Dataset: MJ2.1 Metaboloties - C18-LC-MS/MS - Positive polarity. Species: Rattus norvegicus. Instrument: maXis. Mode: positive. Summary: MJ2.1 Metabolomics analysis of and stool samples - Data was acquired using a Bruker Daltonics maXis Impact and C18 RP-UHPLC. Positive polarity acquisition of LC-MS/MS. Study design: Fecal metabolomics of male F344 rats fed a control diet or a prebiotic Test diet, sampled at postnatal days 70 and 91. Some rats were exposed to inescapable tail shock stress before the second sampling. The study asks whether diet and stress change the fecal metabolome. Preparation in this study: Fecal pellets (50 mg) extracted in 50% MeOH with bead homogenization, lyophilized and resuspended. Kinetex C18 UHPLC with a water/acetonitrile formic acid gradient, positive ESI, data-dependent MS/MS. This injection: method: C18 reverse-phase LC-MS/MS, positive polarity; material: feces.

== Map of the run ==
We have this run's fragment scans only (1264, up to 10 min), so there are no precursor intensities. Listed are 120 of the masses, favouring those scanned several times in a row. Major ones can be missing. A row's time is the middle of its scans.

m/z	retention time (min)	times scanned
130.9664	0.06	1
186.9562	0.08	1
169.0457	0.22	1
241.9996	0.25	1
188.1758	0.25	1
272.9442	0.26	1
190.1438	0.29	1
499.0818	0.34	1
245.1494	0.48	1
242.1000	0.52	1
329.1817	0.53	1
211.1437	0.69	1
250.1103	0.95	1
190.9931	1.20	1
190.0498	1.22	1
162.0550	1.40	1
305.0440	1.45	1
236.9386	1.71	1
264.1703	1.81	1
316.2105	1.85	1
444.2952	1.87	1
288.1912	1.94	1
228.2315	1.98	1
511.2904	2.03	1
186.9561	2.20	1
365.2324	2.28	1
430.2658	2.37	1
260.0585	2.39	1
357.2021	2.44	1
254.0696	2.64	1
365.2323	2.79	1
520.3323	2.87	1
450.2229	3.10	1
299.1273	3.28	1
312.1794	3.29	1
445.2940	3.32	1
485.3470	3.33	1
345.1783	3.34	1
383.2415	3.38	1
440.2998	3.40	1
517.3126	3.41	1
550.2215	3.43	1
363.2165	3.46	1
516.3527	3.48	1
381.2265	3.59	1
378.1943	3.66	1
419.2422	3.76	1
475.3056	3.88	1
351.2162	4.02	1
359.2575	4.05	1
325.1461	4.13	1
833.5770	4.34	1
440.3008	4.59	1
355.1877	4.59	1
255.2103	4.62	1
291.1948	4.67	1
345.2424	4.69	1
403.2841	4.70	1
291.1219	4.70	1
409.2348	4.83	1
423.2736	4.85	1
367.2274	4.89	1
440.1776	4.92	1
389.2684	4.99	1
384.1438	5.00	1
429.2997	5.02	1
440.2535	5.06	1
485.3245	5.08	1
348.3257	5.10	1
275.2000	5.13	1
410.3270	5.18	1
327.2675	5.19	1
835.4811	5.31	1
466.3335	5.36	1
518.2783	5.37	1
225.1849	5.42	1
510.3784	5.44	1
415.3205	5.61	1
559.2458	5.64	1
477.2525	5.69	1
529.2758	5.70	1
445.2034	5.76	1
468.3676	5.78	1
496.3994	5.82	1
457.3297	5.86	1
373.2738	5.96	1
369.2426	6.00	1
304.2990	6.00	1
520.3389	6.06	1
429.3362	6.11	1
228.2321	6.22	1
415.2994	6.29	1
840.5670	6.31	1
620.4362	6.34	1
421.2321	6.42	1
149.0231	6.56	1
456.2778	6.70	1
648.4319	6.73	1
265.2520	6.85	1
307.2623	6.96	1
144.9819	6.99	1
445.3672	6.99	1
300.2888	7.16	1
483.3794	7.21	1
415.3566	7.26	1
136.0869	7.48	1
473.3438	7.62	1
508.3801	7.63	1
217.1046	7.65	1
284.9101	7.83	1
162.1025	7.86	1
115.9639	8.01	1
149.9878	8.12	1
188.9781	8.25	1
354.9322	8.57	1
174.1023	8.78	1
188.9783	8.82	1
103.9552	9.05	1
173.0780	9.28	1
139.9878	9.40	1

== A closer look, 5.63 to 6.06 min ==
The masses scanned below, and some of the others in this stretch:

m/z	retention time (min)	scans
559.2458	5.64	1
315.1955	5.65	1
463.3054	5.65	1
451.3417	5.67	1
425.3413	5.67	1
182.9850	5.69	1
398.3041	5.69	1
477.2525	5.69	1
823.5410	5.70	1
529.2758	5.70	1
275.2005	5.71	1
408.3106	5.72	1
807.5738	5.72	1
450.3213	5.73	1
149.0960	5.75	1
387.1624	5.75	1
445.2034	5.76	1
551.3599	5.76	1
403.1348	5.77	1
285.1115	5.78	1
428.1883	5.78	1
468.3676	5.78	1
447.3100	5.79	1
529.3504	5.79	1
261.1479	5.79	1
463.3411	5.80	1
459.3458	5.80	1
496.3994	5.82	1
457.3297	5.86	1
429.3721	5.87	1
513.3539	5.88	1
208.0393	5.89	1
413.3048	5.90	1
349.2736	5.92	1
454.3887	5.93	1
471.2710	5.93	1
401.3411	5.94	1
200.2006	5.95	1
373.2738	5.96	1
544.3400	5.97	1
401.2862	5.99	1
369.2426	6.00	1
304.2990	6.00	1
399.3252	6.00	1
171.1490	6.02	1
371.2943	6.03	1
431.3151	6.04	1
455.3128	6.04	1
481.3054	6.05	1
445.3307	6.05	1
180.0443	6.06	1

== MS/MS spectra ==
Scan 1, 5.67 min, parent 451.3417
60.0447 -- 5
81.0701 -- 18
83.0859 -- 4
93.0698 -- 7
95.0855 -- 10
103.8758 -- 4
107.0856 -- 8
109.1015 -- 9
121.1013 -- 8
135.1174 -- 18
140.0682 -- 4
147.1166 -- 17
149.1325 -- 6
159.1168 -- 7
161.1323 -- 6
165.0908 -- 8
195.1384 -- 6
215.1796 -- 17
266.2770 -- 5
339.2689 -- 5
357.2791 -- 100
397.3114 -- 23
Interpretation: [M+H]+ of C27H46O5; a weak lead is CC(CCC(=O)OCCCO)C1CCC2C3CCC4CC(O)CCC4(C)C3CC(O)C12C or something close to it. Estimated probability 0.50.
Peaks:
- 81.0701: C6H9+
- 83.0859: C6H11+
- 93.0698: C7H9+
- 95.0855: C7H11+
- 107.0856: C8H11+
- 109.1015: C8H13+
- 121.1013: C9H13+
- 135.1174: C10H15+
- 147.1166: C11H15+
- 149.1325: C11H17+
- 159.1168: C12H15+
- 161.1323: C12H17+
- 165.0908: C10H13O2+
- 195.1384: C12H19O2+
- 215.1796: C16H23+
- 339.2689: C24H35O+
- 357.2791: C24H37O2+
- 397.3114: C27H41O2+
Possible structures for C27H46O5 [M+H]+ (probability):
- CC(CCC(=O)OCCCO)C1CCC2C3CCC4CC(O)CCC4(C)C3CC(O)C12C, p=11%
- something else, p=89%

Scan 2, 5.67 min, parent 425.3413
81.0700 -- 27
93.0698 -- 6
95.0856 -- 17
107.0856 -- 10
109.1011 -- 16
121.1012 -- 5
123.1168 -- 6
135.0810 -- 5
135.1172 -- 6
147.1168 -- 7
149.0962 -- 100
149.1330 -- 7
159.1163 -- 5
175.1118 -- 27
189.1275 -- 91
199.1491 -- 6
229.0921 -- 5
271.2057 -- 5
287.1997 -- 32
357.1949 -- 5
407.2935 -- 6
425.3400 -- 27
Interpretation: [M+H]+ of C29H44O2; best candidate, uncertain: alpha-Tocotrienol, CC(C)=CCCC(C)=CCCC(C)=CCCC1(C)CCc2c(C)c(O)c(C)c(C)c2O1. Estimated probability 0.62.
Peaks:
- 81.0700: C6H9+
- 93.0698: C7H9+
- 95.0856: C7H11+
- 107.0856: C8H11+
- 109.1011: C8H13+
- 121.1012: C9H13+
- 123.1168: C9H15+
- 135.0810: C9H11O+
- 135.1172: C10H15+
- 147.1168: C11H15+
- 149.0962: C10H13O+
- 149.1330: C11H17+
- 159.1163: C12H15+
- 175.1118: C12H15O+
- 189.1275: C13H17O+
- 199.1491: C15H19+
- 271.2057: C19H27O+
- 287.1997: C19H27O2+
- 425.3400: C29H45O2+ precursor
Possible structures for C29H44O2 [M+H]+ (probability):
- alpha-Tocotrienol, CC(C)=CCCC(C)=CCCC(C)=CCCC1(C)CCc2c(C)c(O)c(C)c(C)c2O1, p=62%
- something else, p=38%

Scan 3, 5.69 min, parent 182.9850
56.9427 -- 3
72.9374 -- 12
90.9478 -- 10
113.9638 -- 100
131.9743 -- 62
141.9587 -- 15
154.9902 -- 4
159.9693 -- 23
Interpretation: Reads as inorganic or metal-containing ion. Estimated probability 0.80.

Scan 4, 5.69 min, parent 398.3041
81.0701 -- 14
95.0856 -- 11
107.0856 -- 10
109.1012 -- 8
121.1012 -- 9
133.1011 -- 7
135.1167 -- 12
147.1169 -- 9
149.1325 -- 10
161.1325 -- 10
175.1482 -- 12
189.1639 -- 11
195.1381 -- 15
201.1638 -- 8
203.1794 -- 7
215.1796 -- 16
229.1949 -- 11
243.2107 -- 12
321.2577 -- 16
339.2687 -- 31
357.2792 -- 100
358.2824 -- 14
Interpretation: Tentative composition C26H40NO2+. Estimated probability 0.65.
Peaks:
- 81.0701: C6H9+
- 95.0856: C7H11+
- 107.0856: C8H11+
- 109.1012: C8H13+
- 121.1012: C9H13+
- 133.1011: C10H13+
- 135.1167: C10H15+
- 147.1169: C11H15+
- 149.1325: C11H17+
- 161.1325: C12H17+
- 175.1482: C13H19+
- 189.1639: C14H21+
- 195.1381: C12H19O2+
- 201.1638: C15H21+
- 203.1794: C15H23+
- 215.1796: C16H23+
- 229.1949: C17H25+
- 243.2107: C18H27+
- 321.2577: C24H33+
- 339.2687: C24H35O+
- 357.2792: C24H37O2+
Possible structures for C26H43NO4 [M+H-2H2O]+ (probability):
- CC(=O)NC1CC2CC(O)CCC2(C)C2CCC3(C)C(C(C)CCC(=O)O)CCC3C12, p=10%
- CC(=O)NC1CCC2(C)C(C1)CC(O)C1C2CCC2(C)C(C(C)CCC(=O)O)CCC12 (in silico), p=7%
- something else, p=83%

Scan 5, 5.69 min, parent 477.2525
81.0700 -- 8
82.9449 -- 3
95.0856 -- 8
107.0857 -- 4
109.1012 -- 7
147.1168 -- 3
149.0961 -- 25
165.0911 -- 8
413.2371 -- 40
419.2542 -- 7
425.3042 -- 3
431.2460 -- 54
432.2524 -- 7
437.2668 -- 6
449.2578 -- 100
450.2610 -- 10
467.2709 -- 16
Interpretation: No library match. Tentative formulas, best first: C32H33N2O2+ 0.71. Top candidate: [M+H]+ of C32H32N2O2. Assuming C32H33N2O2+: fragments: 449.2578 C31H33N2O+, 431.2460 C31H31N2+, 165.0911 C10H13O2+, 149.0961 C10H13O+, 109.1012 C8H13+, 107.0857 C8H11+, 95.0856 C7H11+, 81.0700 C6H9+. Neutral losses: CO to 449.2578, CH2O2 to 431.2460.

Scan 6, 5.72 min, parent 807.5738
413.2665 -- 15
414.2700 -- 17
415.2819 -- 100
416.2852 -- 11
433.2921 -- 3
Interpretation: Composition C48H80NaO8+; not identified further. Estimated probability 1.00. Class: Steroids and steroid derivatives.
Peaks:
- 415.2819: C24H40NaO4+

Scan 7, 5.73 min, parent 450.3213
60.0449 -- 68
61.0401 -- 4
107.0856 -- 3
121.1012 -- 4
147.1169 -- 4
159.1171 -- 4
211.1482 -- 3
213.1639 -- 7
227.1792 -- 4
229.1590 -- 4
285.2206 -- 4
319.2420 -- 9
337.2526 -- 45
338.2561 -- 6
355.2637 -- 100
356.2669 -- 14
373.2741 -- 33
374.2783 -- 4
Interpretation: Tentative composition C26H44NO5+. Estimated probability 0.78.
Peaks:
- 159.1171: C12H15+
- 213.1639: C16H21+
- 285.2206: C20H29O+
- 319.2420: C24H31+
- 337.2526: C24H33O+
- 355.2637: C24H35O2+
- 373.2741: C24H37O3+

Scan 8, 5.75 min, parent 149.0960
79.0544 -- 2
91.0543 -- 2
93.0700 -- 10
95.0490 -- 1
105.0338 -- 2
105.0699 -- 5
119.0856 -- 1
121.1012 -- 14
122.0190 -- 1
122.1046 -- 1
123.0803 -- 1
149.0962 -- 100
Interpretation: Composition C10H13O+; not identified further. Estimated probability 1.00.
Peaks:
- 79.0544: C6H7+
- 91.0543: C7H7+
- 93.0700: C7H9+
- 105.0338: C7H5O+
- 105.0699: C8H9+
- 119.0856: C9H11+
- 121.1012: C9H13+
- 123.0803: C8H11O+
- 149.0962: C10H13O+ precursor

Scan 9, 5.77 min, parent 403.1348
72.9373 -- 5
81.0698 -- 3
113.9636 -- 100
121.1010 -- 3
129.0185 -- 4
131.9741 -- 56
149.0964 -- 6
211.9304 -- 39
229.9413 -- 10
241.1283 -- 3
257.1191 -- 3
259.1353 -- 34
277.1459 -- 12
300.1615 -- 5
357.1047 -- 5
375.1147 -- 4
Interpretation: Likely iron adduct ion: FeC16H31N2O4S+. Estimated probability 0.83.

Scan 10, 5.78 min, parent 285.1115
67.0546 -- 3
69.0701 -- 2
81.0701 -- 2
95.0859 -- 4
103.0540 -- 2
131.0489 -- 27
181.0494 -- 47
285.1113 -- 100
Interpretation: Likely formula C17H16O4 ([M+H]+, ion C17H17O4+). Estimated probability 0.99.
Peaks:
- 67.0546: C5H7+
- 69.0701: C5H9+
- 81.0701: C6H9+
- 95.0859: C7H11+
- 103.0540: C8H7+
- 131.0489: C9H7O+
- 181.0494: C9H9O4+
- 285.1113: C17H17O4+ precursor

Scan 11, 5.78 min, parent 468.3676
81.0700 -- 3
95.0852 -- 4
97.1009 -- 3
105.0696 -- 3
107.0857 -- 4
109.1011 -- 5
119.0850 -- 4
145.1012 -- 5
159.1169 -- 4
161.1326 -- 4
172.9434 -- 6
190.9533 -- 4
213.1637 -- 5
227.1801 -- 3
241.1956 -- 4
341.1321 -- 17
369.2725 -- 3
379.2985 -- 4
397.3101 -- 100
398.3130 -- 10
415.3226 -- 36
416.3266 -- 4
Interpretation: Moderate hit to trihydroxycholestanoic acid, CC(CCCC(C)C1CCC2C3C(O)CC4CC(O)CCC4(C)C3CC(O)C12C)C(=O)O; C27H46O5 as [M+NH4]+. The formula is firmer than the structure.
Peaks:
- 81.0700: C6H9+
- 95.0852: C7H11+
- 97.1009: C7H13+
- 105.0696: C8H9+
- 107.0857: C8H11+
- 109.1011: C8H13+
- 119.0850: C9H11+
- 145.1012: C11H13+
- 159.1169: C12H15+
- 161.1326: C12H17+
- 213.1637: C16H21+
- 227.1801: C17H23+
- 241.1956: C18H25+
- 379.2985: C27H39O+
- 397.3101: C27H41O2+
- 415.3226: C27H43O3+

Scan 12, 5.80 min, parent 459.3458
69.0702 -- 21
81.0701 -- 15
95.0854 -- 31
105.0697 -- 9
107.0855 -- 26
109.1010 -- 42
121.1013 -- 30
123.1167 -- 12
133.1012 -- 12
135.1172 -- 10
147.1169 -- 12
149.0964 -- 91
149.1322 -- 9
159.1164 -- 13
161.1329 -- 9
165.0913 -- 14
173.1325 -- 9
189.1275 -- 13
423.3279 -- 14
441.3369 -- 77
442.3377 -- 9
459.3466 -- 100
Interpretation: Tentative composition C29H47O4+. Estimated probability 0.52.
Peaks:
- 69.0702: C5H9+
- 81.0701: C6H9+
- 95.0854: C7H11+
- 105.0697: C8H9+
- 107.0855: C8H11+
- 109.1010: C8H13+
- 121.1013: C9H13+
- 123.1167: C9H15+
- 133.1012: C10H13+
- 135.1172: C10H15+
- 147.1169: C11H15+
- 149.0964: C10H13O+
- 149.1322: C11H17+
- 159.1164: C12H15+
- 161.1329: C12H17+
- 165.0913: C10H13O2+
- 173.1325: C13H17+
- 189.1275: C13H17O+
- 423.3279: C29H43O2+
- 441.3369: C29H45O3+
- 459.3466: C29H47O4+ precursor

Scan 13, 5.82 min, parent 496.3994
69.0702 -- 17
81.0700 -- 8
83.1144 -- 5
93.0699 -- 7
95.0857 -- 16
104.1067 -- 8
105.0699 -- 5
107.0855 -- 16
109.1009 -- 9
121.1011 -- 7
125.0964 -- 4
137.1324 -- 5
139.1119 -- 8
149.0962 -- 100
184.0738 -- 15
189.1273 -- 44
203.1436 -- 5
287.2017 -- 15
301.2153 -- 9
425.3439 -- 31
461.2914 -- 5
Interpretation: Tentative composition C29H54NO5+. Estimated probability 0.75.
Peaks:
- 69.0702: C5H9+
- 81.0700: C6H9+
- 93.0699: C7H9+
- 95.0857: C7H11+
- 104.1067: C5H14NO+
- 105.0699: C8H9+
- 107.0855: C8H11+
- 109.1009: C8H13+
- 121.1011: C9H13+
- 137.1324: C10H17+
- 139.1119: C9H15O+
- 149.0962: C10H13O+
- 189.1273: C13H17O+
- 203.1436: C14H19O+

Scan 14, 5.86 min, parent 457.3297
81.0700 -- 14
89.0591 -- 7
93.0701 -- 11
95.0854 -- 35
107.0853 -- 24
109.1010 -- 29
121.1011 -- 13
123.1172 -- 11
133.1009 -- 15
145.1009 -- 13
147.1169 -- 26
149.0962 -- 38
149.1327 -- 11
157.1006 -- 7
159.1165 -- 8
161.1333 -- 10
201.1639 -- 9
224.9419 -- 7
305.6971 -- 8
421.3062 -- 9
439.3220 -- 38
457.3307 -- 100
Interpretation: Tentative composition C29H45O4+. Estimated probability 0.50.
Peaks:
- 81.0700: C6H9+
- 93.0701: C7H9+
- 95.0854: C7H11+
- 107.0853: C8H11+
- 109.1010: C8H13+
- 121.1011: C9H13+
- 123.1172: C9H15+
- 133.1009: C10H13+
- 145.1009: C11H13+
- 147.1169: C11H15+
- 149.0962: C10H13O+
- 149.1327: C11H17+
- 157.1006: C12H13+
- 159.1165: C12H15+
- 161.1333: C12H17+
- 201.1639: C15H21+
- 439.3220: C29H43O3+
- 457.3307: C29H45O4+ precursor

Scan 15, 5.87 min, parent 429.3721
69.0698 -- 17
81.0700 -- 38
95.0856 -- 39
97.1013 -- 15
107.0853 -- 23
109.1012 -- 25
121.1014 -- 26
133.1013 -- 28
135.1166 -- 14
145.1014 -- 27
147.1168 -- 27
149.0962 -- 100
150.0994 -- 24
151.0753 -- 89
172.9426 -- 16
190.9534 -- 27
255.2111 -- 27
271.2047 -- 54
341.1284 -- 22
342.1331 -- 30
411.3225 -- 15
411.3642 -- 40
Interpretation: Composition C29H49O2+; not identified further. Estimated probability 0.98.
Peaks:
- 69.0698: C5H9+
- 81.0700: C6H9+
- 95.0856: C7H11+
- 97.1013: C7H13+
- 107.0853: C8H11+
- 109.1012: C8H13+
- 121.1014: C9H13+
- 133.1013: C10H13+
- 135.1166: C10H15+
- 145.1014: C11H13+
- 147.1168: C11H15+
- 149.0962: C10H13O+
- 151.0753: C9H11O2+
- 255.2111: C19H27+
- 271.2047: C19H27O+
- 411.3642: C29H47O+

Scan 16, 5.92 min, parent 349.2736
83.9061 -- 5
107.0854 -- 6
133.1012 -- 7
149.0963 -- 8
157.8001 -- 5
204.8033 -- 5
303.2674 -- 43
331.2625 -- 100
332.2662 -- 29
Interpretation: Composition C22H37O3+; not identified further. Estimated probability 1.00.
Peaks:
- 107.0854: C8H11+
- 133.1012: C10H13+
- 149.0963: C10H13O+
- 303.2674: C21H35O+
- 331.2625: C22H35O2+
Possible structures for C22H36O3 [M+H]+ (probability):
- 12,15-Epoxy-13,14-dimethyleicosa-10,12,14-trienoic acid, CCCCCc1oc(C=CCCCCCCCCC(=O)O)c(C)c1C, p=16%
- 10-(4-octylfuran-3-yl)dec-8-enoic acid, CCCCCCCCc1cocc1CC=CCCCCCCC(=O)O, p=5%
- CC=CCCCC=CC1CCC(=O)C1CCCCCC(C)(C)C(=O)O, p=5%
- 20-(oxiren-2-yl)icosa-17,19-dienoic acid, O=C(O)CCCCCCCCCCCCCCCC=CC=CC1=CO1, p=4%
- CCCCCC=CCC=CC=C(O)C1CC1CCCCCCC(=O)O, p=4%
- something else, p=66%

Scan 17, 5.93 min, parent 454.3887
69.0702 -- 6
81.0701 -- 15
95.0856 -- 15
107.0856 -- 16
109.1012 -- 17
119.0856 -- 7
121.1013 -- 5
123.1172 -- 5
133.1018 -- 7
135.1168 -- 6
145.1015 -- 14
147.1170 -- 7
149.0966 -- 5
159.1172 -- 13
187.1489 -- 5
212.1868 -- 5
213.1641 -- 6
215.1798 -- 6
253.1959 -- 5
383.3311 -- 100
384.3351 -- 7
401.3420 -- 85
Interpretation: [M+NH4]+ of C27H48O4: 5beta-cholestane-3alpha,7alpha,12alpha,26-tetrol, CC(CO)CCCC(C)C1CCC2C3C(O)CC4CC(O)CCC4(C)C3CC(O)C12C, or an isomer much like it. Estimated probability 0.90.
Peaks:
- 69.0702: C5H9+
- 81.0701: C6H9+
- 95.0856: C7H11+
- 107.0856: C8H11+
- 109.1012: C8H13+
- 119.0856: C9H11+
- 121.1013: C9H13+
- 123.1172: C9H15+
- 133.1018: C10H13+
- 135.1168: C10H15+
- 145.1015: C11H13+
- 147.1170: C11H15+
- 149.0966: C10H13O+
- 159.1172: C12H15+
- 187.1489: C14H19+
- 213.1641: C16H21+
- 215.1798: C16H23+
- 383.3311: C27H43O+
- 401.3420: C27H45O2+
Possible structures for C27H48O4 [M+NH4]+ (probability):
- 5beta-cholestane-3alpha,7alpha,12alpha,26-tetrol, CC(CO)CCCC(C)C1CCC2C3C(O)CC4CC(O)CCC4(C)C3CC(O)C12C, p=41%
- 5beta-Cholestane-3alpha,7alpha,12alpha,23-tetrol, CC(C)CC(O)CC(C)C1CCC2C3C(O)CC4CC(O)CCC4(C)C3CC(O)C12C, p=5%
- Cholestane-3,7,12,25-tetrol, CC(CCCC(C)(C)O)C1CCC2C3C(O)CC4CC(O)CCC4(C)C3CC(O)C12C, p=4%
- 5alpha-Cholestane-3alpha,7alpha,16alpha,26-tetrol, CC(CO)CCCC(C)C1C(O)CC2C3C(O)CC4CC(O)CCC4(C)C3CCC21C, p=4%
- 5beta-cholestane-3alpha,7alpha,12alpha,24-tetrol, CC(C)C(O)CCC(C)C1CCC2C3C(O)CC4CC(O)CCC4(C)C3CC(O)C12C, p=3%
- something else, p=43%

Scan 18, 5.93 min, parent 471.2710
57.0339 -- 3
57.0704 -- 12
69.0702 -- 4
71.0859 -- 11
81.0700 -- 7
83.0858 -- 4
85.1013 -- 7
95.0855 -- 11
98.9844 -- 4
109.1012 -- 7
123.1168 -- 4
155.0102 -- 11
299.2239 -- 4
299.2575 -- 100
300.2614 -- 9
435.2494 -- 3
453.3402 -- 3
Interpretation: [M+H]+ of LPG 15:0, C21H43O9P. Estimated probability 0.91.
Peaks:
- 57.0704: C4H9+
- 69.0702: C5H9+
- 71.0859: C5H11+
- 81.0700: C6H9+
- 85.1013: C6H13+
- 95.0855: C7H11+
- 109.1012: C8H13+
- 155.0102: C3H8O5P+
- 299.2575: C18H35O3+

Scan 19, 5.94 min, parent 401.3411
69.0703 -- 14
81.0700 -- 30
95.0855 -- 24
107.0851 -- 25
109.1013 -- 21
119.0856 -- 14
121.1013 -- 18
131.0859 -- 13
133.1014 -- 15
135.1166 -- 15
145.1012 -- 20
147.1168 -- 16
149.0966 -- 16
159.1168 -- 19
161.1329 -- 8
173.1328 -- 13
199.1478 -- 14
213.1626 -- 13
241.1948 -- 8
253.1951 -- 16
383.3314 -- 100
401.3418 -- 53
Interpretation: Comes out with scan 17, and the two masses fit one molecule, C27H48O4, as [M+NH4]+ there and [M+H-2H2O]+ here. That would make the ion C27H45O2+.
Peaks:
- 69.0703: C5H9+
- 81.0700: C6H9+
- 95.0855: C7H11+
- 107.0851: C8H11+
- 109.1013: C8H13+
- 119.0856: C9H11+
- 121.1013: C9H13+
- 131.0859: C10H11+
- 133.1014: C10H13+
- 135.1166: C10H15+
- 145.1012: C11H13+
- 147.1168: C11H15+
- 149.0966: C10H13O+
- 159.1168: C12H15+
- 161.1329: C12H17+
- 173.1328: C13H17+
- 199.1478: C15H19+
- 241.1948: C18H25+
- 383.3314: C27H43O+
- 401.3418: C27H45O2+ precursor

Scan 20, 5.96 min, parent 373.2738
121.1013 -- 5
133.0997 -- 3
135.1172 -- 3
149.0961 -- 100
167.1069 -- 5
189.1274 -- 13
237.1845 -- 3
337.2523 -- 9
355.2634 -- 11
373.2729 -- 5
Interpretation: Composition C24H37O3+; not identified further. Estimated probability 0.99.
Peaks:
- 121.1013: C9H13+
- 149.0961: C10H13O+
- 167.1069: C10H15O2+
- 189.1274: C13H17O+
- 337.2523: C24H33O+
- 355.2634: C24H35O2+
- 373.2729: C24H37O3+ precursor

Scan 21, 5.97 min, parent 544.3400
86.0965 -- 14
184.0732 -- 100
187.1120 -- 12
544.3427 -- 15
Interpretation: Likely the lipid LPC 20:4 (C28H50NO7P, [M+H]+). Estimated probability 0.81.
Peaks:
- 86.0965: C5H12N+
- 184.0732: C5H15NO4P+
- 187.1120: C13H15O+
- 544.3427: C28H51NO7P+ precursor

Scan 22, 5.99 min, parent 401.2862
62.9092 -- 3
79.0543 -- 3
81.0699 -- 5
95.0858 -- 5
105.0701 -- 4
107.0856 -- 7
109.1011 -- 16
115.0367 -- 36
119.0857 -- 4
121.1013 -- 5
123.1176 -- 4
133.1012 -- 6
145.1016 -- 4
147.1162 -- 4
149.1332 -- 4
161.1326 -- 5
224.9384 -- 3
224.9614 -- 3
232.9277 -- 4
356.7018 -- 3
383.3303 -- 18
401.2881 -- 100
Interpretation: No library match. No formula scored well. Small ions: 161.1326 C12H17+, 149.1332 C11H17+, 147.1162 C11H15+, 145.1016 C11H13+, 133.1012 C10H13+, 123.1176 C9H15+, 121.1013 C9H13+, 119.0857 C9H11+, 109.1011 C8H13+, 107.0856 C8H11+, 105.0701 C8H9+, 95.0858 C7H11+, 81.0699 C6H9+, 79.0543 C6H7+.

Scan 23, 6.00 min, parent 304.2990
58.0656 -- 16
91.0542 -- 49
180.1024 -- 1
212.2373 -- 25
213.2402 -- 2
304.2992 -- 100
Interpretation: [M]+ of C21H38N: Benzododecinium, CCCCCCCCCCCC[N+](C)(C)Cc1ccccc1, or an isomer much like it. Estimated probability 0.97.
Peaks:
- 58.0656: C3H8N+
- 91.0542: C7H7+
- 212.2373: C14H30N+
- 304.2992: C21H38N+ precursor

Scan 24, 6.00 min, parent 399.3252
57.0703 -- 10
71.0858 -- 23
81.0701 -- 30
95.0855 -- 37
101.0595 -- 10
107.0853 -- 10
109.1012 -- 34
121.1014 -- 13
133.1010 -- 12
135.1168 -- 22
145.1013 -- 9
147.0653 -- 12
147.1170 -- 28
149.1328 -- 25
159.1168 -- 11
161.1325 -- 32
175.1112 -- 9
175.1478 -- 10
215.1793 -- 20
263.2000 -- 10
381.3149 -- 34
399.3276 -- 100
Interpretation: Composition C27H43O2+; not identified further. Estimated probability 0.99.
Peaks:
- 57.0703: C4H9+
- 71.0858: C5H11+
- 81.0701: C6H9+
- 95.0855: C7H11+
- 101.0595: C5H9O2+
- 107.0853: C8H11+
- 109.1012: C8H13+
- 121.1014: C9H13+
- 133.1010: C10H13+
- 135.1168: C10H15+
- 145.1013: C11H13+
- 147.1170: C11H15+
- 149.1328: C11H17+
- 159.1168: C12H15+
- 161.1325: C12H17+
- 175.1112: C12H15O+
- 175.1478: C13H19+
- 215.1793: C16H23+
- 263.2000: C17H27O2+
- 381.3149: C27H41O+
- 399.3276: C27H43O2+ precursor
Possible structures (probability):
- 3-hydroxy-5-cholestenoic acid, CC(CCCC(C)C1CCC2C3CC=C4CC(O)CCC4(C)C3CCC12C)C(=O)O as [M+H-H2O]+, p=43%
- 24-keto-25dehydrocholesterol, C=C(C)C(=O)CCC(C)C1CCC2C3CC=C4CC(O)CCC4(C)C3CCC12C as [M+H]+, p=4%
- CC(CCCC(C)C1CCC2C3C(O)CC4CC=CCC4(C)C3CCC12C)C(=O)O as [M+H-H2O]+, p=4%
- CC(CCC(C)C1CCC2C3CC=C4CC(O)CCC4(C)C3CCC12C)CC(=O)O as [M+H-H2O]+ (in silico), p=3%
- something else, p=46%

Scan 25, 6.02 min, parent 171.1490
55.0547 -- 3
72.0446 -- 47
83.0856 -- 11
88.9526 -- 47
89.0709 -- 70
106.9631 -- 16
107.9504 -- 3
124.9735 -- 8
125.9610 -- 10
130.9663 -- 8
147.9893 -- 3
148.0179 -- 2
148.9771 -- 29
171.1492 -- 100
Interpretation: Composition C9H19N2O+; not identified further. Estimated probability 0.96.
Peaks:
- 55.0547: C4H7+
- 72.0446: C3H6NO+
- 83.0856: C6H11+
- 89.0709: C3H9N2O+
- 171.1492: C9H19N2O+ precursor
Possible structures for C9H18N2O [M+H]+ (probability):
- 3-Cyclohexyl-1,1-dimethylurea, CN(C)C(=O)NC1CCCCC1, p=37%
- something else, p=63%

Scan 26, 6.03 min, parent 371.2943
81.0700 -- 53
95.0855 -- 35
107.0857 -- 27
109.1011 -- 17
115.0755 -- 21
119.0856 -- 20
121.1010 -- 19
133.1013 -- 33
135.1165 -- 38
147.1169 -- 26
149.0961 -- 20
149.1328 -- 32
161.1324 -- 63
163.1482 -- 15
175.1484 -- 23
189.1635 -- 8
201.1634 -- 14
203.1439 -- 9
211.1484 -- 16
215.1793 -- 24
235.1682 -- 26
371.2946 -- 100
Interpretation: Composition C25H39O2+; not identified further. Estimated probability 1.00.
Peaks:
- 81.0700: C6H9+
- 95.0855: C7H11+
- 107.0857: C8H11+
- 109.1011: C8H13+
- 115.0755: C6H11O2+
- 119.0856: C9H11+
- 121.1010: C9H13+
- 133.1013: C10H13+
- 135.1165: C10H15+
- 147.1169: C11H15+
- 149.0961: C10H13O+
- 149.1328: C11H17+
- 161.1324: C12H17+
- 163.1482: C12H19+
- 175.1484: C13H19+
- 189.1635: C14H21+
- 201.1634: C15H21+
- 203.1439: C14H19O+
- 211.1484: C16H19+
- 215.1793: C16H23+
- 235.1682: C15H23O2+
- 371.2946: C25H39O2+ precursor

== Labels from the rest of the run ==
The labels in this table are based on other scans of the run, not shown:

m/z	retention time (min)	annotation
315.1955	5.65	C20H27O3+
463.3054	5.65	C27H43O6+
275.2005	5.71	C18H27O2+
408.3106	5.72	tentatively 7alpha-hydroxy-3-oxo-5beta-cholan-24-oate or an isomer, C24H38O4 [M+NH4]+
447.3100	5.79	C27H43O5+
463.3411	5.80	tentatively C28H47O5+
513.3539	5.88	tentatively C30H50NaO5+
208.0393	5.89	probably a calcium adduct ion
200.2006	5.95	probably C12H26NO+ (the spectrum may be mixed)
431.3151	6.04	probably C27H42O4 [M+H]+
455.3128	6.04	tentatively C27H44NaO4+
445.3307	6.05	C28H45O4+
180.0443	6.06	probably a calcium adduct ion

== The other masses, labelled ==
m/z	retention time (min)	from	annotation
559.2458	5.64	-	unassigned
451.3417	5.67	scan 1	tentatively CC(CCC(=O)OCCCO)C1CCC2C3CCC4CC(O)CCC4(C)C3CC(O)C12C or an isomer, C27H46O5 [M+H]+
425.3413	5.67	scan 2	tentatively alpha-Tocotrienol, C29H44O2 [M+H]+
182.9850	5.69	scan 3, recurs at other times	probably an inorganic or metal-containing ion (perhaps background, or a peak's tail)
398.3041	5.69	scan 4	tentatively C26H40NO2+
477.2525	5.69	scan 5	unassigned
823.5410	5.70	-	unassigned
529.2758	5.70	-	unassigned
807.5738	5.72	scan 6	C48H80NaO8+
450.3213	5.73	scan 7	tentatively C26H44NO5+
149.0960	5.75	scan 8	C10H13O+
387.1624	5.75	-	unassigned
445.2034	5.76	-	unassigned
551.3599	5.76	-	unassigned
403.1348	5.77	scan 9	probably an iron adduct ion
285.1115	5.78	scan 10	probably C17H16O4 [M+H]+
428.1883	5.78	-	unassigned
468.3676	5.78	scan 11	tentatively trihydroxycholestanoic acid or an isomer, C27H46O5 [M+NH4]+
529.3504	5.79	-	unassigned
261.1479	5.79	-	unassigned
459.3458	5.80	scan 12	tentatively C29H47O4+
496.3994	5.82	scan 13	tentatively C29H54NO5+
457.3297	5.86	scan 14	tentatively C29H45O4+
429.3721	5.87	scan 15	C29H49O2+
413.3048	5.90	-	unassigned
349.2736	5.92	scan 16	C22H37O3+
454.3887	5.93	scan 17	5beta-cholestane-3alpha,7alpha,12alpha,26-tetrol or an isomer, C27H48O4 [M+NH4]+
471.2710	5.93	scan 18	LPG 15:0, C21H43O9P [M+H]+
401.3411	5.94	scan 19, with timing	probably [M+H-2H2O]+ of the molecule that gives 454.3887 (C27H48O4)
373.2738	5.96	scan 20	C24H37O3+
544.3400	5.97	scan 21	likely LPC 20:4, C28H50NO7P [M+H]+
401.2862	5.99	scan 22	unassigned
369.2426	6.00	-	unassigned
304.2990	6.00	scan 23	Benzododecinium or an isomer, C21H38N [M]+, usually a lab contaminant
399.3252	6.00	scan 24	C27H43O2+
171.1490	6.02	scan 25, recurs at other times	C9H19N2O+ (perhaps background, or a peak's tail)
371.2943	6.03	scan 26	C25H39O2+
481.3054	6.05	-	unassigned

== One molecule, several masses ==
- At 5.93 min, 2 masses probably come from one molecule, 5beta-cholestane-3alpha,7alpha,12alpha,26-tetrol or an isomer (C27H48O4): 454.3887 [M+NH4]+ and 401.3411 [M+H-2H2O]+.